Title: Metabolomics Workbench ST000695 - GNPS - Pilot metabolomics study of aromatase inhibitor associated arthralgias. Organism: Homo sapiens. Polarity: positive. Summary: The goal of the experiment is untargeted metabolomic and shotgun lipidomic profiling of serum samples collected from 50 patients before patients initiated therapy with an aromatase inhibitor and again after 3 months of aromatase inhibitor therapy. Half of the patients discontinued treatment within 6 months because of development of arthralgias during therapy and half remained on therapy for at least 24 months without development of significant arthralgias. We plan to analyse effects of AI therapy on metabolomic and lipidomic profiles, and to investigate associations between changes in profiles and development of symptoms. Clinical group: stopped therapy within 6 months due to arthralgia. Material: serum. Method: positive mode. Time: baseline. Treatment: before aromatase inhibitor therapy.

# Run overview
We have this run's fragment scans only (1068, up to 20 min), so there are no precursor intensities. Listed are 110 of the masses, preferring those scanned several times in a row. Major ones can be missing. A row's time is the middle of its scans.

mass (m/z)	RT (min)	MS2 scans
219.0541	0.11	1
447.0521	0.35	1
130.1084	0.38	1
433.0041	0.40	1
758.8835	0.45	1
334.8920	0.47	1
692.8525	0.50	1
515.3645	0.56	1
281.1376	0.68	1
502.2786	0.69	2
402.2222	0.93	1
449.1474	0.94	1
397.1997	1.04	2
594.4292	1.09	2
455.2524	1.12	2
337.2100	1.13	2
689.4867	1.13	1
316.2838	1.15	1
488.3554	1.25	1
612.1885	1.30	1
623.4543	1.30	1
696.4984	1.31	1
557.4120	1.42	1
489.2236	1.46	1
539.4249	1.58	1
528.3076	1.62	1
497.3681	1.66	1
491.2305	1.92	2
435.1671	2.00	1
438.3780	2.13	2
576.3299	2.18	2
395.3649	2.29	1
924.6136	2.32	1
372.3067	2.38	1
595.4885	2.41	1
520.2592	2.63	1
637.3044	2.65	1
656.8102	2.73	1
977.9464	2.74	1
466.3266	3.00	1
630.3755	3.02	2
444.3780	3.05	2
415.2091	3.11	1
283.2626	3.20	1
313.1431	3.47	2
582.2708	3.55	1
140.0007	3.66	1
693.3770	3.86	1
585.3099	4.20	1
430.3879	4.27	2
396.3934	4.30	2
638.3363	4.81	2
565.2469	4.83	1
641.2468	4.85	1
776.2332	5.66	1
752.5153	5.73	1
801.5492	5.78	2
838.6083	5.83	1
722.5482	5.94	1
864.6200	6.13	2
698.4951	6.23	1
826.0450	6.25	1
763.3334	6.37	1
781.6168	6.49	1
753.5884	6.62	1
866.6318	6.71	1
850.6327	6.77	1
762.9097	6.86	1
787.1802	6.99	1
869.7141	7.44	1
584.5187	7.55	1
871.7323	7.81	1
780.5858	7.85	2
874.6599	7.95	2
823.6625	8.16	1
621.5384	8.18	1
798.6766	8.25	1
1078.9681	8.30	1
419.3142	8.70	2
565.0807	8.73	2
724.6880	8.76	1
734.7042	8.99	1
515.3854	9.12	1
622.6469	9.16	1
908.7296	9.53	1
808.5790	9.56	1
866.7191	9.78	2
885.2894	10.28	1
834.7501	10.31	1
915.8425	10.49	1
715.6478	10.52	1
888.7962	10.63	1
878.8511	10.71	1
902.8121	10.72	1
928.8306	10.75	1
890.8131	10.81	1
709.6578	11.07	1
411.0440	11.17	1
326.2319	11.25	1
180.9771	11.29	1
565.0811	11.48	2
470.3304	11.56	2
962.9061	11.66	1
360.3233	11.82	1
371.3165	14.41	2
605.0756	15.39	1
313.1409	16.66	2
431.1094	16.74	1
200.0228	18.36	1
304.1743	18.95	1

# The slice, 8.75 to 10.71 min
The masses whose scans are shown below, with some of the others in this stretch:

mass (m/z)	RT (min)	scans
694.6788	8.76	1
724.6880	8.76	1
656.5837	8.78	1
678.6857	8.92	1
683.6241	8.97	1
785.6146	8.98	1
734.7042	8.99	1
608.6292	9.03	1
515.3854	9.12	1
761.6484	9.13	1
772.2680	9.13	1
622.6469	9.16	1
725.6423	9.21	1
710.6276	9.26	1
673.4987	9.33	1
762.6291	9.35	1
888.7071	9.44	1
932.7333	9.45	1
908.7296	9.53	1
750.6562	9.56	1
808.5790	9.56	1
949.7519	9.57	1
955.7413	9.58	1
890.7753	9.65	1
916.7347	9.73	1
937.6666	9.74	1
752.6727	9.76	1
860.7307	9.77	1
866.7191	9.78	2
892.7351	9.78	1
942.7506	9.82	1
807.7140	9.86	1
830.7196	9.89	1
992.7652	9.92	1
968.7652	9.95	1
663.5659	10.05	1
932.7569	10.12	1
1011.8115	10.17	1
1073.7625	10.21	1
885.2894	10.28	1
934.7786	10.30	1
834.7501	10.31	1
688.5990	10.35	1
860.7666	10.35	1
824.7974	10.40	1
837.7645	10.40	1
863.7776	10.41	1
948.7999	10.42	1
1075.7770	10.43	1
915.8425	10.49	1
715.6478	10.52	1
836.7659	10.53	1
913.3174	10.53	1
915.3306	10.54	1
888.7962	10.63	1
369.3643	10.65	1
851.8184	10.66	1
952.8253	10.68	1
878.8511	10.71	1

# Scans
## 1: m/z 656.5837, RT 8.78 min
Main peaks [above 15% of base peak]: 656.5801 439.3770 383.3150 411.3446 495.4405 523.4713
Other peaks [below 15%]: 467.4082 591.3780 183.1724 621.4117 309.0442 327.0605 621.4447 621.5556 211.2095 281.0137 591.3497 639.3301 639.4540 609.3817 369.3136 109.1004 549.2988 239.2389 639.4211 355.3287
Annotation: C39H74O6, [M+NH4]+: TG 36:0 or an isomer (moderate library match).

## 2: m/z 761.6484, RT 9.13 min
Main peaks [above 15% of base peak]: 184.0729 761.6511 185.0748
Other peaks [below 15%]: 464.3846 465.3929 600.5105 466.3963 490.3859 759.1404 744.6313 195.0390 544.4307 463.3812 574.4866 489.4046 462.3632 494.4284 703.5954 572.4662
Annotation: [M+H]+ of SM 38:0;O2, C43H89N2O6P (rule-based lipid annotation).

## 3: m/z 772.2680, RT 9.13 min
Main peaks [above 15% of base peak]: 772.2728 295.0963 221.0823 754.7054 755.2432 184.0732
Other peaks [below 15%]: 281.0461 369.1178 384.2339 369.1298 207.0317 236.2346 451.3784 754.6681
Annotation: Likely siloxane background ion.

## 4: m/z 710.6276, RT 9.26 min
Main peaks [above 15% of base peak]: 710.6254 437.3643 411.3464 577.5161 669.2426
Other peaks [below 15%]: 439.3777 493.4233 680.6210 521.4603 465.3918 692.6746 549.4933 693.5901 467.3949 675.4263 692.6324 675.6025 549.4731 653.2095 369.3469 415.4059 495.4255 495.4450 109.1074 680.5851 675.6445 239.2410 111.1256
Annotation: Ion formula C43H84NO6+; adduct and structure open. Likely class: Glycerolipids.

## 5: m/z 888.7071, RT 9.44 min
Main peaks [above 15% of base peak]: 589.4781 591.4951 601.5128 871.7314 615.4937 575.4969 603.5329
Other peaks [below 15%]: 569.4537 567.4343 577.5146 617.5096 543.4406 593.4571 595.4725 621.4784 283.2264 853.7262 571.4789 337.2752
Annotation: Ion formula C57H94NO6+; adduct and structure open. A better scan would help confirm this.

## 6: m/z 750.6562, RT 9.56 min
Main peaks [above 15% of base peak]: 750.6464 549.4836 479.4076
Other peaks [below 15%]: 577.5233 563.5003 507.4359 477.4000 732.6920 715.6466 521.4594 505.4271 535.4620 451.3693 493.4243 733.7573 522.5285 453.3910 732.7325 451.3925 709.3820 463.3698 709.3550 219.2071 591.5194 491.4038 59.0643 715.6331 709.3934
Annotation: Precursor ion composition C46H88NO6+; no structure assigned.

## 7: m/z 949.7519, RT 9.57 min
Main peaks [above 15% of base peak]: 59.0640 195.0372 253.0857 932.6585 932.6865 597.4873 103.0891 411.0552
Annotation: Ion formula probably C59H101N2O7+. Another ion of the same compound would help confirm this.

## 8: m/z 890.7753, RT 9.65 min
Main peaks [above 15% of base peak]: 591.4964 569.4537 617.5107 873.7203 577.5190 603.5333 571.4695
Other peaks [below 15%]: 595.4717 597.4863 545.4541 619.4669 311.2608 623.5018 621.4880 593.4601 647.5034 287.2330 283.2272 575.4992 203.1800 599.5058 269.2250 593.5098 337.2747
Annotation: Ion C55H104NO7+, likely [M+NH4]+ of C55H100O7; structure open. Likely class: Glycerolipids.

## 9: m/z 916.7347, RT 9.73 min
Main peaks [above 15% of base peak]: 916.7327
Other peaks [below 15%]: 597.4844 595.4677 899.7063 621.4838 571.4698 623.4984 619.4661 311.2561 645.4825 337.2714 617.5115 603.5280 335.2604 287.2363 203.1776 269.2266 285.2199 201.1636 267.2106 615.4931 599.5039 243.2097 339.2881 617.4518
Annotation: Lipid: TG 56:10 (C59H94O6, [M+NH4]+).

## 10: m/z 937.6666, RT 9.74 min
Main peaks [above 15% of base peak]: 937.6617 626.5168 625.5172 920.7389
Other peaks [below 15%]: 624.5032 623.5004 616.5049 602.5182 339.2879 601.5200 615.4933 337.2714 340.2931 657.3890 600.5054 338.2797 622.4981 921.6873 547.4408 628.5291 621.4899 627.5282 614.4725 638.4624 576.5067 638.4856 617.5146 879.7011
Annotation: Appears at about the same time as scan 9, and together they fit one molecule, C59H94O6, as [M+NH4]+ there and [M+K]+ here. That would make the ion C59H94KO6+.

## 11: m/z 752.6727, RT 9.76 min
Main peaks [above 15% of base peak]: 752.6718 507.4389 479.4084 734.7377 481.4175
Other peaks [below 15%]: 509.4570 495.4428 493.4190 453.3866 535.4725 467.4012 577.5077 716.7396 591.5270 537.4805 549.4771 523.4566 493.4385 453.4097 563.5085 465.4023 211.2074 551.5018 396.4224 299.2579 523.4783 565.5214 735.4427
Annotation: Ion formula C46H90NO6+; adduct and structure open. A better scan would help confirm this.

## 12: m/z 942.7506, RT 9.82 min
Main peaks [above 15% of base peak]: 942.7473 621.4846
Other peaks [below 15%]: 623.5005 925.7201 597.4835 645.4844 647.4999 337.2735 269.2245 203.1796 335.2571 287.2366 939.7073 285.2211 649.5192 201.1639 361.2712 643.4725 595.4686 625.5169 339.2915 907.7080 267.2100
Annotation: Ion formula C61H100NO6+; adduct and structure open. Likely class: Glycerolipids.

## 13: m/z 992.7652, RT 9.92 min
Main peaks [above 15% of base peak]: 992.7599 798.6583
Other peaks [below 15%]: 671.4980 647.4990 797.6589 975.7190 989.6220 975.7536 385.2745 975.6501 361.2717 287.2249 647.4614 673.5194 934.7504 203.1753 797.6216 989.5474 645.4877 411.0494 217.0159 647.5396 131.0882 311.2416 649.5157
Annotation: Precursor ion composition C65H102NO6+; no structure assigned.

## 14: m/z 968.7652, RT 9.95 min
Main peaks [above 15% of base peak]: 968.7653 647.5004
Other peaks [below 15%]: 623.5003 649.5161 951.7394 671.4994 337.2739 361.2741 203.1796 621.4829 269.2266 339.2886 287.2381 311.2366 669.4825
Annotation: triacylglycerol; TG 60:12; C63H98O6; [M+NH4]+.

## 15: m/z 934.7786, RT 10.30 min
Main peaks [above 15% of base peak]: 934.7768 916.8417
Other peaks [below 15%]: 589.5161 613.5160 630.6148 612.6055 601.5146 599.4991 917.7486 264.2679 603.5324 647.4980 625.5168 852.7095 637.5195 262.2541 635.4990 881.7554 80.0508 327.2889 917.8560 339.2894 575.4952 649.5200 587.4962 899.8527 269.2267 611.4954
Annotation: Level 4: C60H104NO6+.

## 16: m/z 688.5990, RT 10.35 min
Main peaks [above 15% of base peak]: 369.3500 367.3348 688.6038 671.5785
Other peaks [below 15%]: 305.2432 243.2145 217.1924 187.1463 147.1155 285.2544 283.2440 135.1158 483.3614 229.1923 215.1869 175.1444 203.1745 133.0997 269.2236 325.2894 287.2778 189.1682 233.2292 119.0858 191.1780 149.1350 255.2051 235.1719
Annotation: cholesteryl ester; CE 20:5; C47H74O2; [M+NH4]+.

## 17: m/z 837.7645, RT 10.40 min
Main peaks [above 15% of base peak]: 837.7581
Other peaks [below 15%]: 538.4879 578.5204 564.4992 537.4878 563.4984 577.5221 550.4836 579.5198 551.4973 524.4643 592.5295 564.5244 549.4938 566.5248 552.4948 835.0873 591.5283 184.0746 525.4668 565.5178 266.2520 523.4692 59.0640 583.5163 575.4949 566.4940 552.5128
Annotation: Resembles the [M+NH4]+ spectrum of TG 47:1 (m/z 808.7389); the precursor differs by +CH3N. 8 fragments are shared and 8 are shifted. Ion C51H101N2O6+, neutral C51H97NO6. Treat the relationship as a lead only.

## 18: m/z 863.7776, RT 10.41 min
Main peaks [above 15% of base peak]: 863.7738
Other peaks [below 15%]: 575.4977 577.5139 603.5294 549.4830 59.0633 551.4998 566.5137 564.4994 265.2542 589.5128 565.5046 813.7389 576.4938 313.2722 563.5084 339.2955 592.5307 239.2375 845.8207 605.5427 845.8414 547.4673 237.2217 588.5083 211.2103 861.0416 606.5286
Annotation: Ion formula C53H103N2O6+; adduct and structure open. Another ion of the same compound would help confirm this.

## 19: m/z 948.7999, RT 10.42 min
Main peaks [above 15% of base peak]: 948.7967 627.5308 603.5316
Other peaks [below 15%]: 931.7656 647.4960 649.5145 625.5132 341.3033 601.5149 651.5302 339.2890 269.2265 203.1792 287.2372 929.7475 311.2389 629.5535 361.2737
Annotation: Ion formula C61H106NO6+; adduct and structure open. Likely class: Glycerolipids.

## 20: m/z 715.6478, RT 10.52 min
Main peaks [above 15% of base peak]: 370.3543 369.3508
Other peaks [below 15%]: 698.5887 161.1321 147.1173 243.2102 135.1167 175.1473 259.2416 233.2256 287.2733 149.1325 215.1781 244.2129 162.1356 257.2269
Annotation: Ranked ion formulas (unconfirmed): C42H87N2O6+ 0.19.

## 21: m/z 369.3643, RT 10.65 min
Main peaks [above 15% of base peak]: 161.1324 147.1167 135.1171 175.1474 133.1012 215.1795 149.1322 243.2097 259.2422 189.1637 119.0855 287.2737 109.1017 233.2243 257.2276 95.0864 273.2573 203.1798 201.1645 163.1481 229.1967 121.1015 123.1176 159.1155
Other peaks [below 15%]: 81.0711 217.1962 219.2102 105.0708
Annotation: Fragments with one fitting formula: 161.1324 C12H17+, 149.1322 C11H17+, 147.1167 C11H15+, 135.1171 C10H15+, 133.1012 C10H13+.

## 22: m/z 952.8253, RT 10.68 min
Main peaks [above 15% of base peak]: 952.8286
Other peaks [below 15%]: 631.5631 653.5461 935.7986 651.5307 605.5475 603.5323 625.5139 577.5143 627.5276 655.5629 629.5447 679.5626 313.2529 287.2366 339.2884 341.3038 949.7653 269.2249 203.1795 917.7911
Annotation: Ion formula C61H110NO6+; adduct and structure open.

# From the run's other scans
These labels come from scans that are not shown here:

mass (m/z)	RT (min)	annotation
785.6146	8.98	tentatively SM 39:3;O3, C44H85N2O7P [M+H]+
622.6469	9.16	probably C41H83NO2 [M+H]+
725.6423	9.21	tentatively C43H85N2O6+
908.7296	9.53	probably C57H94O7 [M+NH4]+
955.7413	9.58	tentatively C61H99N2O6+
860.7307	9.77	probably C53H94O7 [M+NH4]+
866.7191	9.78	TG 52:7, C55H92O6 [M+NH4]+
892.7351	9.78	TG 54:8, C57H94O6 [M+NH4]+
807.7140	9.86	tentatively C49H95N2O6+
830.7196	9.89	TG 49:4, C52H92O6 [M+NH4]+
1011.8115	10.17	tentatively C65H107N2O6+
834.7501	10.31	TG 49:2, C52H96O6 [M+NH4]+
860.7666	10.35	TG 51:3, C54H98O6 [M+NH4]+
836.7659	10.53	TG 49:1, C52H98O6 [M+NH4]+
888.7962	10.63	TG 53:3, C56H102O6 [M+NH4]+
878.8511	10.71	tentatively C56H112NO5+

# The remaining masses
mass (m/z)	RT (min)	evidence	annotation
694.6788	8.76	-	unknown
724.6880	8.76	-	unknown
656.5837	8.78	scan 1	tentatively TG 36:0 or an isomer, C39H74O6 [M+NH4]+
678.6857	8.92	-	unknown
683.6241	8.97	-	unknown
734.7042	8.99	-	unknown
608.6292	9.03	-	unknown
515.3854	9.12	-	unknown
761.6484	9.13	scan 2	SM 38:0;O2, C43H89N2O6P [M+H]+
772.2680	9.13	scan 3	probably a siloxane background ion
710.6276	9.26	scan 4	C43H84NO6+
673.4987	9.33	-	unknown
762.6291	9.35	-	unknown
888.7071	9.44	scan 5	probably C57H94NO6+
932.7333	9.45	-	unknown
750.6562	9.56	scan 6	C46H88NO6+
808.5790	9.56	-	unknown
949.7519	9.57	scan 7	tentatively C59H101N2O7+
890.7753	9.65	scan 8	probably C55H100O7 [M+NH4]+
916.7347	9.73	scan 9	TG 56:10, C59H94O6 [M+NH4]+
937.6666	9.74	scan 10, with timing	probably [M+K]+ of the molecule that gives 916.7347 (TG 56:10)
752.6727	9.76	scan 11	probably C46H90NO6+
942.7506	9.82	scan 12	C61H100NO6+
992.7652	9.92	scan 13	C65H102NO6+
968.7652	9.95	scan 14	TG 60:12, C63H98O6 [M+NH4]+
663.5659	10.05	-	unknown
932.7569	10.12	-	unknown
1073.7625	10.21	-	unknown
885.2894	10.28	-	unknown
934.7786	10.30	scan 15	C60H104NO6+
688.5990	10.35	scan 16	CE 20:5, C47H74O2 [M+NH4]+
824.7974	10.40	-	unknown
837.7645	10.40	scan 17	probably C51H97NO6 [M+NH4]+
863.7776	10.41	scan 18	probably C53H103N2O6+
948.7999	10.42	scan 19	C61H106NO6+
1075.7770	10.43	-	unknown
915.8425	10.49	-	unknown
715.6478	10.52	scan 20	unknown
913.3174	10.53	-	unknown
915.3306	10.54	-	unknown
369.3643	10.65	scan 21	unknown
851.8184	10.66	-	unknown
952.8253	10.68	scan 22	C61H110NO6+

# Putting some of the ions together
- At 9.73 min, 2 masses probably come from one molecule, TG 56:10 (C59H94O6): 916.7347 [M+NH4]+ and 937.6666 [M+K]+.